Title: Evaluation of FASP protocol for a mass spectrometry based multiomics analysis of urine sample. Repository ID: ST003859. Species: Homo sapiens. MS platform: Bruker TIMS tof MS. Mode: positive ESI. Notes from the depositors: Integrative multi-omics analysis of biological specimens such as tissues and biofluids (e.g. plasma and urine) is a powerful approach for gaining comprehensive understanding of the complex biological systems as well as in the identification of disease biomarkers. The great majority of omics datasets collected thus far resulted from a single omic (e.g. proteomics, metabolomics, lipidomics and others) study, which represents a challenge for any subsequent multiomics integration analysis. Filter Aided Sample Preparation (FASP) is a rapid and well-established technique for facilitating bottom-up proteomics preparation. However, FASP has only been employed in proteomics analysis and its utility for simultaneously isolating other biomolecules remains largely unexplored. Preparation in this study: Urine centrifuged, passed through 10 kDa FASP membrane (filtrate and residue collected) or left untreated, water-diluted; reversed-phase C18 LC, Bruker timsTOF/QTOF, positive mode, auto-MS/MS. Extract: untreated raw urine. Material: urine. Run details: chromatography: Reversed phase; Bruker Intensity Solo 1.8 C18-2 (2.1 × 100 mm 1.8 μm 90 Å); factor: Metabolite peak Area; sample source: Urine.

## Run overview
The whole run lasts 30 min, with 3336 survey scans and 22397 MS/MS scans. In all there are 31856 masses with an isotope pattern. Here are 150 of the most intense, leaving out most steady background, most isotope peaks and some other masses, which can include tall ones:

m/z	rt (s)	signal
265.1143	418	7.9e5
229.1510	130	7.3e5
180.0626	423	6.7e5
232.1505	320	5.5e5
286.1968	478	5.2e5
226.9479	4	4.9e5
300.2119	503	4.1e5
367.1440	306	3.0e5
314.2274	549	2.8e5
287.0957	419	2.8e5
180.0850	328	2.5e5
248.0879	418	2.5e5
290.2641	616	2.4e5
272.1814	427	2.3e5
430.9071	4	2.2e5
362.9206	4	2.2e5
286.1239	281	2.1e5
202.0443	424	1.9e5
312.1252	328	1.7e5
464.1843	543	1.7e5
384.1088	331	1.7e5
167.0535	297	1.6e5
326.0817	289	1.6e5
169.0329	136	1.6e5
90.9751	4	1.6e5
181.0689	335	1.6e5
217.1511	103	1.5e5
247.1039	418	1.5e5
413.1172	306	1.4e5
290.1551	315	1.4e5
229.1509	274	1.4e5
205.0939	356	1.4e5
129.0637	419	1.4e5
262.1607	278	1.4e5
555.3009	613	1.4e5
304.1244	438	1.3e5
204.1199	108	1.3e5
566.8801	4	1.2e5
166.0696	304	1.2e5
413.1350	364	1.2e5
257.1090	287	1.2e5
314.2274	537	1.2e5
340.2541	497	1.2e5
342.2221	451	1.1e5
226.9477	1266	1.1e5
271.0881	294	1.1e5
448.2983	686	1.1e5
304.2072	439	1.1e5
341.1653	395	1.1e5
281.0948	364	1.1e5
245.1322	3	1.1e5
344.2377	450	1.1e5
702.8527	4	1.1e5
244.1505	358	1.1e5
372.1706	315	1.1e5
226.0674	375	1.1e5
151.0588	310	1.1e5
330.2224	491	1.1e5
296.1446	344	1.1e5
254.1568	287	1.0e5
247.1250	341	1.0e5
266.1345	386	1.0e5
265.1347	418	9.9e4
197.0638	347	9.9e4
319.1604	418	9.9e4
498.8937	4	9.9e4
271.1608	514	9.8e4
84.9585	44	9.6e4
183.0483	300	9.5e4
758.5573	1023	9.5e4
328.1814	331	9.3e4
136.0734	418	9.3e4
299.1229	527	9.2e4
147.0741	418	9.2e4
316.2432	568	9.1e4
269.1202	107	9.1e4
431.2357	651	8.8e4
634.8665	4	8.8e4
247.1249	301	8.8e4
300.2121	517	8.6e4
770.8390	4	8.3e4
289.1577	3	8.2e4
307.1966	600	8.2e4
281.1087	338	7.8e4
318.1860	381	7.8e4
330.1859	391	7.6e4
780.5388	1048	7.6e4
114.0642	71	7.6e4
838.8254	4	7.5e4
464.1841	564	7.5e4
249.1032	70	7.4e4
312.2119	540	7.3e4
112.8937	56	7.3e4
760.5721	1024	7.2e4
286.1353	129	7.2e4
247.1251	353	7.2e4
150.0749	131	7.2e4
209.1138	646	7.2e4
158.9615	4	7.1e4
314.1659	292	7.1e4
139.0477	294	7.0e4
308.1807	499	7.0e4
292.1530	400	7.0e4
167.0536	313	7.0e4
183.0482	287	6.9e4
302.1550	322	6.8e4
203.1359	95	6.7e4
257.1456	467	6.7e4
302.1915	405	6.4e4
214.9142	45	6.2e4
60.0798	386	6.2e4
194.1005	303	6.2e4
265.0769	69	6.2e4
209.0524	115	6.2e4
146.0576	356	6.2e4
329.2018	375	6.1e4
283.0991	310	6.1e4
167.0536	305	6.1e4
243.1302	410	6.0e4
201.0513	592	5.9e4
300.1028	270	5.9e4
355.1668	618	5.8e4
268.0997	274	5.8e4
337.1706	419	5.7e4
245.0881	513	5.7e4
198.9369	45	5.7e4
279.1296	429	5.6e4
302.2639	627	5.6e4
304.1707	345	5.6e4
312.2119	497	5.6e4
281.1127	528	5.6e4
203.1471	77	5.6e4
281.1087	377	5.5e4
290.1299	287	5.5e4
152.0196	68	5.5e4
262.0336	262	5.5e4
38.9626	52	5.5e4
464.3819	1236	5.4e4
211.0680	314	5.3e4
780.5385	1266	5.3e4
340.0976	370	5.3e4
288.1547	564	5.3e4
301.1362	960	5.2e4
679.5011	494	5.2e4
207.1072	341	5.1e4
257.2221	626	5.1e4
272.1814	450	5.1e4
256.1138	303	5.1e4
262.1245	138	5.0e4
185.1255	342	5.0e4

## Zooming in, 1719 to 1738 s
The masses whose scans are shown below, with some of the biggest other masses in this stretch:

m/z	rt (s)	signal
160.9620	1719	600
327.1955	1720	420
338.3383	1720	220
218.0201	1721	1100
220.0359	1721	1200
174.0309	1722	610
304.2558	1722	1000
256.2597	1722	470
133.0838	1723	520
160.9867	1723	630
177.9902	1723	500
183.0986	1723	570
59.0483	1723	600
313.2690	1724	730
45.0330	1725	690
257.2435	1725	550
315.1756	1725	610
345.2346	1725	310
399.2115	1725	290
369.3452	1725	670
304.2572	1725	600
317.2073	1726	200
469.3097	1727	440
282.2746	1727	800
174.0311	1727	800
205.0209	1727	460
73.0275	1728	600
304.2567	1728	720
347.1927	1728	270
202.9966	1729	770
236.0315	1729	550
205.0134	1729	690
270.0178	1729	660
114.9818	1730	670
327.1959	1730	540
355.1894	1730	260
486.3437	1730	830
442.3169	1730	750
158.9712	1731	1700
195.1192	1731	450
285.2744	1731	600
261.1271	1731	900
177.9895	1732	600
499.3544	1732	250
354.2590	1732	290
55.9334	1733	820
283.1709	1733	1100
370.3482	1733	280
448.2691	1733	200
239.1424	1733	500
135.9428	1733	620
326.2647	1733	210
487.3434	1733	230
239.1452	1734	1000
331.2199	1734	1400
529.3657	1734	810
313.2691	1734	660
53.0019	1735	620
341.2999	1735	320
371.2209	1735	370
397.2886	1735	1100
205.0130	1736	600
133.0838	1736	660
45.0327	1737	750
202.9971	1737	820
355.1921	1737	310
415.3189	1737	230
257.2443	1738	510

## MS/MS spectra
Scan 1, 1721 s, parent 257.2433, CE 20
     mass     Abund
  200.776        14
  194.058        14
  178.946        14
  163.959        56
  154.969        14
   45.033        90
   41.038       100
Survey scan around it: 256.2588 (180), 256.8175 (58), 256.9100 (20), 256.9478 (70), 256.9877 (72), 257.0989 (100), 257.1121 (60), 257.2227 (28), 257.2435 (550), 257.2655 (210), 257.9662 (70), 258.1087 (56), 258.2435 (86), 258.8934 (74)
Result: Low-mass fragments fit 45.033 C2H5O+, 41.038 C3H5+. No formula scored well. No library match. The spectrum may be mixed.

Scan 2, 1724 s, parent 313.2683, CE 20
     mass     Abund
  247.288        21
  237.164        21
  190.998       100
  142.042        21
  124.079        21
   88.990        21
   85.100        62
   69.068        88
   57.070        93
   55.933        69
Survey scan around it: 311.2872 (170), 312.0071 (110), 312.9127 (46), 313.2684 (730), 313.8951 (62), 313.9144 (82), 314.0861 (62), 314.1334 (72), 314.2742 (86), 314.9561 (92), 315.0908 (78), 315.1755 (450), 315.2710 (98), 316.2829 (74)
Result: Composition C19H37O3+; not identified further. This scan alone may not settle the call.

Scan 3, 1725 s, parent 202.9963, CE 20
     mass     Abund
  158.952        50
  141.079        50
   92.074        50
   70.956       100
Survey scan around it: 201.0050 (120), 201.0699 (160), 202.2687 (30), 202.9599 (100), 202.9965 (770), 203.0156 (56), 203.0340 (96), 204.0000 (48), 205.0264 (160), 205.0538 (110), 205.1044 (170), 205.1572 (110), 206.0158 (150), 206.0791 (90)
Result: Reads as inorganic or metal-containing ion. This scan alone may not settle the call. Confidence 0.78.

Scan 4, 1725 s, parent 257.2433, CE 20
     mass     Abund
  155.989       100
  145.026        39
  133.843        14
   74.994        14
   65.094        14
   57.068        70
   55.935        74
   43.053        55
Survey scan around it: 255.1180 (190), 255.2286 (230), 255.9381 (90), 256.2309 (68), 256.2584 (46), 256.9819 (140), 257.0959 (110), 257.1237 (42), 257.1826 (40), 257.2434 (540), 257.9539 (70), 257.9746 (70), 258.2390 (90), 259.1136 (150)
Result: Tentative composition C16H33O2+. This scan alone may not settle the call. Some main peaks are unassigned, so the spectrum may be mixed.

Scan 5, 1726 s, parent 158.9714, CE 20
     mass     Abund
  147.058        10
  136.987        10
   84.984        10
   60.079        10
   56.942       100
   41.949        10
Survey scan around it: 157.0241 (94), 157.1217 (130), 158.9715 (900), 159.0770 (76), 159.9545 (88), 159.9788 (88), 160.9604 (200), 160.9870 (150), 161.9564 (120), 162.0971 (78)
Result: Reads as inorganic or metal-containing ion. Confidence 0.65.

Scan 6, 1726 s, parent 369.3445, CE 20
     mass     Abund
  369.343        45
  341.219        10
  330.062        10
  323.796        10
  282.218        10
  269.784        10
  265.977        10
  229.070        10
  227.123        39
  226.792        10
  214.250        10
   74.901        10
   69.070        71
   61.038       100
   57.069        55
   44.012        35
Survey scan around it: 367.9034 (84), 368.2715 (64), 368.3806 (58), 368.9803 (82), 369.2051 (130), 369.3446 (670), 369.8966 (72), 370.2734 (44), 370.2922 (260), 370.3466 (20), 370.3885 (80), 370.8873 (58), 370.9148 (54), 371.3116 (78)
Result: Formula candidates: C22H45N2O2+, score 0.56. The first would be C22H44N2O2 as [M+H]+. Under C22H45N2O2+: fragment formulas: 214.250 C14H32N+, 69.070 C5H9+, 57.069 C4H9+, 44.012 CH2NO+. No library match.

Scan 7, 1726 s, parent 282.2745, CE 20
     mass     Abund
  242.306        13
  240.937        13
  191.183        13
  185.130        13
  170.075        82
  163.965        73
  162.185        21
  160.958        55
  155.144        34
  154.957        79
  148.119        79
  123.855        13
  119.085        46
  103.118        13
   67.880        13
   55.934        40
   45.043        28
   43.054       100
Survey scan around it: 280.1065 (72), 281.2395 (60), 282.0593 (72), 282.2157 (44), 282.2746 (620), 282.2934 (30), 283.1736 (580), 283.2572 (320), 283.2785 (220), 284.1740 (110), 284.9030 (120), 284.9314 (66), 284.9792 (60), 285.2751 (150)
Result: Tentative composition C18H36NO+. This scan alone may not settle the call. Some main peaks are unassigned, so the spectrum may be mixed.

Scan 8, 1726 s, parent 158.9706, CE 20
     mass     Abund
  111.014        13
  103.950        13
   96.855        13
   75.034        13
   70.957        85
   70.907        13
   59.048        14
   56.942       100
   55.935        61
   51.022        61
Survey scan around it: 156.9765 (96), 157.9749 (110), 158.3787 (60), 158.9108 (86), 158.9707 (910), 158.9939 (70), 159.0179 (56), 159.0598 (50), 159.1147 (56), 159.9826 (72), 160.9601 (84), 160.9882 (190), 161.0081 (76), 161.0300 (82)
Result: Likely iron adduct ion: FeC4H7O3+. Confidence 0.92.

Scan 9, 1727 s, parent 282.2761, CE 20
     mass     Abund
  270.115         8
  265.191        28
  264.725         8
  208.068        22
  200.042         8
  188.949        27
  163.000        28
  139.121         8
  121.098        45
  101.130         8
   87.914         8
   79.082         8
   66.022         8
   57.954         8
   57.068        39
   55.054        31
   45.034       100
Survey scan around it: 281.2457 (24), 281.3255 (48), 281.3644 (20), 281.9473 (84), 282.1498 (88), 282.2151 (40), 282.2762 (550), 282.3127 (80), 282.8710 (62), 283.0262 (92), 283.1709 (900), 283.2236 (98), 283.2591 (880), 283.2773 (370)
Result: Low-mass fragments fit 57.068 C4H9+, 55.054 C4H7+, 45.034 C2H5O+. No formula scored well. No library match.

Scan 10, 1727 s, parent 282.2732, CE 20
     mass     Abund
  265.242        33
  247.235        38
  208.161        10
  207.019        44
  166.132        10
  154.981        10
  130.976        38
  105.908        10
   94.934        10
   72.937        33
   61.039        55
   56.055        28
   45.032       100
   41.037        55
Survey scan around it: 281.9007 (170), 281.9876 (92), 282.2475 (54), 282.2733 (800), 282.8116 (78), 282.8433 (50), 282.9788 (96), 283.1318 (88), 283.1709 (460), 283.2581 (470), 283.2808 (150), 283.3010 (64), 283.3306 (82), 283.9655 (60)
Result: Neutral losses: H2O + NH3 to 247.235. Low-mass fragments fit 45.032 C2H5O+, 41.037 C3H5+. No formula scored well. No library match.

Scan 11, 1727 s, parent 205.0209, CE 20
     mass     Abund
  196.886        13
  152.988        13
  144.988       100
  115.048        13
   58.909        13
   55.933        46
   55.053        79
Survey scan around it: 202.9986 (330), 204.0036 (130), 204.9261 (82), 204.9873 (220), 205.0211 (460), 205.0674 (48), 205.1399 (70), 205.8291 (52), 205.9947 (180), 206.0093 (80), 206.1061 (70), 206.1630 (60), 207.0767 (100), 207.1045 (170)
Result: No formula scored well. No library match.

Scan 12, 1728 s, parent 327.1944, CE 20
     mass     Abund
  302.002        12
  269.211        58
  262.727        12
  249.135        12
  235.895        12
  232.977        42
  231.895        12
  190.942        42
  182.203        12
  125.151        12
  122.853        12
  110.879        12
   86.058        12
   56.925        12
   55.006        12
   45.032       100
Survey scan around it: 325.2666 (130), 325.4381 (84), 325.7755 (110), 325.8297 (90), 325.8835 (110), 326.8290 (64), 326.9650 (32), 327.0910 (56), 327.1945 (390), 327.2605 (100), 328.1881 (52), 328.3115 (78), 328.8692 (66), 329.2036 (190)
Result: Low-mass fragments fit 86.058 C4H8NO+, 45.032 C2H5O+. No formula scored well. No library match.

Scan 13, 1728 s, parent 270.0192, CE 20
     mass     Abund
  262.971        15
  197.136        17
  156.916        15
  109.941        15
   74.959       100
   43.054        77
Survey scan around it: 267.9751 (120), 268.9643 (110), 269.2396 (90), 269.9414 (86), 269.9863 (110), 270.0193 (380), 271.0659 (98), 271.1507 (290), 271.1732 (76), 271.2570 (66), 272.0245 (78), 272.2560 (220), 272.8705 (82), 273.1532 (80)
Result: Reads as inorganic or metal-containing ion. Confidence 0.65.

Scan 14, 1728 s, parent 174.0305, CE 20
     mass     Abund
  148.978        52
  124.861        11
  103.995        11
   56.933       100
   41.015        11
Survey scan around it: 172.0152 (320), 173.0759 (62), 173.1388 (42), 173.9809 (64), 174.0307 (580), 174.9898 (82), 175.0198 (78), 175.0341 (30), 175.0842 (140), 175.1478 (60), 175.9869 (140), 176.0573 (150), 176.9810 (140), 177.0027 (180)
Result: Reads as inorganic or metal-containing ion. Confidence 0.65.

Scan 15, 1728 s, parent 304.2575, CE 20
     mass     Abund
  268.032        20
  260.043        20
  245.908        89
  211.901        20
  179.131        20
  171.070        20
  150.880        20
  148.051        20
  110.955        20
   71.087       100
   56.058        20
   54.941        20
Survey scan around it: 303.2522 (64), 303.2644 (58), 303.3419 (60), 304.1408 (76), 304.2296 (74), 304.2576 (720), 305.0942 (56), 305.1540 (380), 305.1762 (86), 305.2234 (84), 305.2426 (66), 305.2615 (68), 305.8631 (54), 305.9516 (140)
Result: Tentative composition C18H35NNaO+. This ion alone may not settle the call. Some main peaks are unassigned, so the spectrum may be mixed.

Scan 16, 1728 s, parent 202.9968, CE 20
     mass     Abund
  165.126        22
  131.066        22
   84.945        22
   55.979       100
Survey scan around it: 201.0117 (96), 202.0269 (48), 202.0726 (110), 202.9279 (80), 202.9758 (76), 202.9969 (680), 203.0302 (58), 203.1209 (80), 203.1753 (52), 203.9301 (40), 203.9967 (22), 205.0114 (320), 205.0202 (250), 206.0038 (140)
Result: Reads as inorganic or metal-containing ion. Confidence 0.65.

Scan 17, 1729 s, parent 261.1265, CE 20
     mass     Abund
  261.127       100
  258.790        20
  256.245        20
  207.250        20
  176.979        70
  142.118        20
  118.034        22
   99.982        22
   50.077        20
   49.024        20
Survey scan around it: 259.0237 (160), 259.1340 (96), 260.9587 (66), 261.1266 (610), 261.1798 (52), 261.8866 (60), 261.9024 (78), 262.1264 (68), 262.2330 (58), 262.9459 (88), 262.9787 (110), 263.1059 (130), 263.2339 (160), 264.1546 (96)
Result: Tentative composition C10H22NaO6+. This ion alone may not settle the call. Some main peaks are unassigned, so the spectrum may be mixed.

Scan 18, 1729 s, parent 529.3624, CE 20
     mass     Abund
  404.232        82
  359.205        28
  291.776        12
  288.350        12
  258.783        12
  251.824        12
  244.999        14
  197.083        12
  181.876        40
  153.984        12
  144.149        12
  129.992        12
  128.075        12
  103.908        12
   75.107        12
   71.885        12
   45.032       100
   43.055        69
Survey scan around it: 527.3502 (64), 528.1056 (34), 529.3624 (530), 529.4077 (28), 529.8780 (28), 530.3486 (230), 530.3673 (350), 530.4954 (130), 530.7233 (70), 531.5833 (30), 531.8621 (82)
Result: Low-mass fragments fit 144.149 C7H18N3+, 45.032 C2H5O+, 43.055 C3H7+. No formula scored well. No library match.

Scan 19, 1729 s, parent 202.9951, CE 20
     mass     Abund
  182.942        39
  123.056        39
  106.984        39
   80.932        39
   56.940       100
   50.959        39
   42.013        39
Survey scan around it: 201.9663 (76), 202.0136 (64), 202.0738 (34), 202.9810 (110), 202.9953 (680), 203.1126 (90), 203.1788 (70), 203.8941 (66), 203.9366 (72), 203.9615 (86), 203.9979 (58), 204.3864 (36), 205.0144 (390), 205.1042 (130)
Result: Reads as inorganic or metal-containing ion. Confidence 0.65.

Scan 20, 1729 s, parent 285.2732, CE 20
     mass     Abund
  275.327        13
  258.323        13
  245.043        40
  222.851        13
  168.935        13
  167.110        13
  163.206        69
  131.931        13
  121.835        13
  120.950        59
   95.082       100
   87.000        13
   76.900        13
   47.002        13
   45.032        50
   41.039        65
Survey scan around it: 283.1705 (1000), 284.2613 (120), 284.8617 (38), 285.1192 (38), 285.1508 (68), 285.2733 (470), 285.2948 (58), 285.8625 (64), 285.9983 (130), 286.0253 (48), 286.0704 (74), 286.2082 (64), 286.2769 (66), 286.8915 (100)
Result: Low-mass fragments fit 45.032 C2H5O+, 41.039 C3H5+. No formula scored well. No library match. The spectrum may be mixed.

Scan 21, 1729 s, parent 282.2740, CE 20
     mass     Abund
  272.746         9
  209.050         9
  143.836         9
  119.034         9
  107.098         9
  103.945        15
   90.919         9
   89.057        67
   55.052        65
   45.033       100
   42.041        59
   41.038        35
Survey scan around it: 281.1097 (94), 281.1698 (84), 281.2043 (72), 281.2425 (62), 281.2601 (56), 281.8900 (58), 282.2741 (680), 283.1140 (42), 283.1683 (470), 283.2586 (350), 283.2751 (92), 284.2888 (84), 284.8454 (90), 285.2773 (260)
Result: Tentative composition C18H36NO+. This scan alone may not settle the call. Some main peaks are unassigned, so the spectrum may be mixed.

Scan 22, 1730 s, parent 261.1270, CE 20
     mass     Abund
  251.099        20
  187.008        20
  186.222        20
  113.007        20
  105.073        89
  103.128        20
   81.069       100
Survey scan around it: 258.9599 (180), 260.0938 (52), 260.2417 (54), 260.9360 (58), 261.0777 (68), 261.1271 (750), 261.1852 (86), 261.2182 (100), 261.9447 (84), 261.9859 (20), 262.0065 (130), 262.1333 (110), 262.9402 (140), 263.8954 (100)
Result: Tentative composition C10H22NaO6+. This ion alone may not settle the call. Some main peaks are unassigned, so the spectrum may be mixed.

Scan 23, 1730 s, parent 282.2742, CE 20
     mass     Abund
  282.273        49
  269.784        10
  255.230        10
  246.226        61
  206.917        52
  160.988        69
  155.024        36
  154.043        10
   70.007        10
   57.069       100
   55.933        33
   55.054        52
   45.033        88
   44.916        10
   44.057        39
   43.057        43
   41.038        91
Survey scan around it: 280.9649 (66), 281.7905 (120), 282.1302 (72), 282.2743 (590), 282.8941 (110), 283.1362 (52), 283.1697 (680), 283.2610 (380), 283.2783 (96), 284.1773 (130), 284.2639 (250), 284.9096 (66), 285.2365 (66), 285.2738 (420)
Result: Tentative composition C18H36NO+. This scan alone may not settle the call. Some main peaks are unassigned, so the spectrum may be mixed.

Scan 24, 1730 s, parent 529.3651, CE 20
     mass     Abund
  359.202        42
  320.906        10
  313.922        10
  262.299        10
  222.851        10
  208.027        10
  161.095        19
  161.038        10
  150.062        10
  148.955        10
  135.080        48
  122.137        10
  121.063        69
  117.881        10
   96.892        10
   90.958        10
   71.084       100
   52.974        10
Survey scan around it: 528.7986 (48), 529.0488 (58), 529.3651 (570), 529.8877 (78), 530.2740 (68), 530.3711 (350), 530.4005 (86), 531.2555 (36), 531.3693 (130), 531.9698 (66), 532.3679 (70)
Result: Low-mass fragments fit 71.084 C5H11+. Formula candidates: C36H49O3+, score 0.23. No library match.

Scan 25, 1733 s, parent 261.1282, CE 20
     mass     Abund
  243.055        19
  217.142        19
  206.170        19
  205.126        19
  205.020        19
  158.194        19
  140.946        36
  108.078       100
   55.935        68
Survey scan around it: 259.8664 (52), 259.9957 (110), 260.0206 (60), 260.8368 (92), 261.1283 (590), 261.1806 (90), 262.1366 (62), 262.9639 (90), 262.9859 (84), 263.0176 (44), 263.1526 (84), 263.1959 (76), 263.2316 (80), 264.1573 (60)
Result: Composition C10H22NaO6+; not identified further. This ion alone may not settle the call. Some main peaks are unassigned, so the spectrum may be mixed.

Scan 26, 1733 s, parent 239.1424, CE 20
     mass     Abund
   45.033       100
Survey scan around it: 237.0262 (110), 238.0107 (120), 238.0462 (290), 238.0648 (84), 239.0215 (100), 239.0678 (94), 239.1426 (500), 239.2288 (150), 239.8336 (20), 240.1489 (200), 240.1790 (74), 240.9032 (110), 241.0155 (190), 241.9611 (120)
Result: Low-mass fragments fit 45.033 C2H5O+. Formula candidates: C17H19O+, score 0.82; C14H23OS+, score 0.08. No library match.

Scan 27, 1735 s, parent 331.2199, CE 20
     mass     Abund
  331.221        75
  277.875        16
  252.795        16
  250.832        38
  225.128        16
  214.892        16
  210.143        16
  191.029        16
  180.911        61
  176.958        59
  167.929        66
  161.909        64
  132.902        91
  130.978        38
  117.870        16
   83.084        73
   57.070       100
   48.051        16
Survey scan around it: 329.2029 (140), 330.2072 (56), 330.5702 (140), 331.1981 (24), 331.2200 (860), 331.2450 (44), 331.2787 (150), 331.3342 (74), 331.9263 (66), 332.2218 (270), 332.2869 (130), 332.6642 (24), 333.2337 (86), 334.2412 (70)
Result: Low-mass fragments fit 83.084 C6H11+, 57.070 C4H9+. No formula scored well. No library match.

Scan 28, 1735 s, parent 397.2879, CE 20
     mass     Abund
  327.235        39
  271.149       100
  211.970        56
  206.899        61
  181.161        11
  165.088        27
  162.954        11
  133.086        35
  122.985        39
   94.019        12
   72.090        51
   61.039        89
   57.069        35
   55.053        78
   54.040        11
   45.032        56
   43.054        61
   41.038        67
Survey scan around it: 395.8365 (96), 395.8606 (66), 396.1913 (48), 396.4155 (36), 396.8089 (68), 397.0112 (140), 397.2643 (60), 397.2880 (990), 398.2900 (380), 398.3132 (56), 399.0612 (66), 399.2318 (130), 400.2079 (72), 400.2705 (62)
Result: Low-mass fragments fit 57.069 C4H9+, 55.053 C4H7+, 45.032 C2H5O+, 43.054 C3H7+, 41.038 C3H5+. No formula scored well. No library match.

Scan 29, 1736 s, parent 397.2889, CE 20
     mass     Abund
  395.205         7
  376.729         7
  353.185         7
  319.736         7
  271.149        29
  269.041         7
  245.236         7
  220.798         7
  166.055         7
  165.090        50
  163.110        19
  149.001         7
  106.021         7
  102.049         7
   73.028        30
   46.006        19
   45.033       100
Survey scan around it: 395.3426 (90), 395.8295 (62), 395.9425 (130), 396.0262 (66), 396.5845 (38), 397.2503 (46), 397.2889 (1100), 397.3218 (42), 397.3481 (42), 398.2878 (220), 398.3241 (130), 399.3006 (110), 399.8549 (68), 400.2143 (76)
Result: Low-mass fragments fit 73.028 C3H5O2+, 45.033 C2H5O+. No formula scored well. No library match.

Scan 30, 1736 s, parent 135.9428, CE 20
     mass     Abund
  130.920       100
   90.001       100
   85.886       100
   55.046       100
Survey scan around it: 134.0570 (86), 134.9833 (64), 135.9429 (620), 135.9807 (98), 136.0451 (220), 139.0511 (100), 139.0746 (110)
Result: Reads as inorganic or metal-containing ion. This scan alone may not settle the call. Confidence 0.74.

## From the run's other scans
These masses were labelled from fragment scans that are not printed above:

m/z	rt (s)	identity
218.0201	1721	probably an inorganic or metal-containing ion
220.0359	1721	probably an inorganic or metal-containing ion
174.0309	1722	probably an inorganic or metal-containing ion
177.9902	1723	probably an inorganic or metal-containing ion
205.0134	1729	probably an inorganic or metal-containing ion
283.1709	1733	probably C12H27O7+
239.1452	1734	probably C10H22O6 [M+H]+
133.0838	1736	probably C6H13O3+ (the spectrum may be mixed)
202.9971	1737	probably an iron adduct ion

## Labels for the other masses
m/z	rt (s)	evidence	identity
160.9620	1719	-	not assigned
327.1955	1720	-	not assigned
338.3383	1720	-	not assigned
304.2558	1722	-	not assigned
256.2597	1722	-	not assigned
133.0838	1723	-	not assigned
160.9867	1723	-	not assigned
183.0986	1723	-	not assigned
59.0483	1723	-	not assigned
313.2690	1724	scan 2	probably C19H37O3+
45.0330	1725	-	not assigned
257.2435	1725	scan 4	tentatively C16H33O2+ (the spectrum may be mixed)
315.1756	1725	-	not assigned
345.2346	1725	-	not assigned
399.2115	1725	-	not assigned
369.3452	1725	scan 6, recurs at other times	not assigned (perhaps background, or a peak's tail)
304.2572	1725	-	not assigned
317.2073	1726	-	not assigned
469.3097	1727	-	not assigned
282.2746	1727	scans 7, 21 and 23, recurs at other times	tentatively C18H36NO+ (the spectrum may be mixed) (perhaps background, or a peak's tail)
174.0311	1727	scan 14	probably an inorganic or metal-containing ion
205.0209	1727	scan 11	not assigned
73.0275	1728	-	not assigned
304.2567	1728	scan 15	tentatively C18H35NNaO+ (the spectrum may be mixed)
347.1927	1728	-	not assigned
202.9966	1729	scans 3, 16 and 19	probably an inorganic or metal-containing ion
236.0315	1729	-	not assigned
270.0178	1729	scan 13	probably an inorganic or metal-containing ion
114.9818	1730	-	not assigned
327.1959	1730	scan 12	not assigned
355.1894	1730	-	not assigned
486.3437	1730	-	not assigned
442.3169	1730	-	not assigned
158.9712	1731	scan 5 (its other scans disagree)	probably an inorganic or metal-containing ion
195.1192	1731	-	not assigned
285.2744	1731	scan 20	not assigned
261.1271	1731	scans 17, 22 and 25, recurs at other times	tentatively C10H22NaO6+ (the spectrum may be mixed) (perhaps background, or a peak's tail)
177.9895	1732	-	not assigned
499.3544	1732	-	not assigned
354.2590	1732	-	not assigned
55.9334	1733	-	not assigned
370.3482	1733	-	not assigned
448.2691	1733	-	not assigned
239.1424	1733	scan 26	not assigned
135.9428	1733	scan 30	probably an inorganic or metal-containing ion
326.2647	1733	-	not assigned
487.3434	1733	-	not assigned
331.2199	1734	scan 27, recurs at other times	not assigned (perhaps background, or a peak's tail)
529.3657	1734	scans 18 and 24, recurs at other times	not assigned (perhaps background, or a peak's tail)
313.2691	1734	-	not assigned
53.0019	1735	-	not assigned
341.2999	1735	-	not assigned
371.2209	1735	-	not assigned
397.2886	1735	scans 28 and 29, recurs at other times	not assigned (perhaps background, or a peak's tail)
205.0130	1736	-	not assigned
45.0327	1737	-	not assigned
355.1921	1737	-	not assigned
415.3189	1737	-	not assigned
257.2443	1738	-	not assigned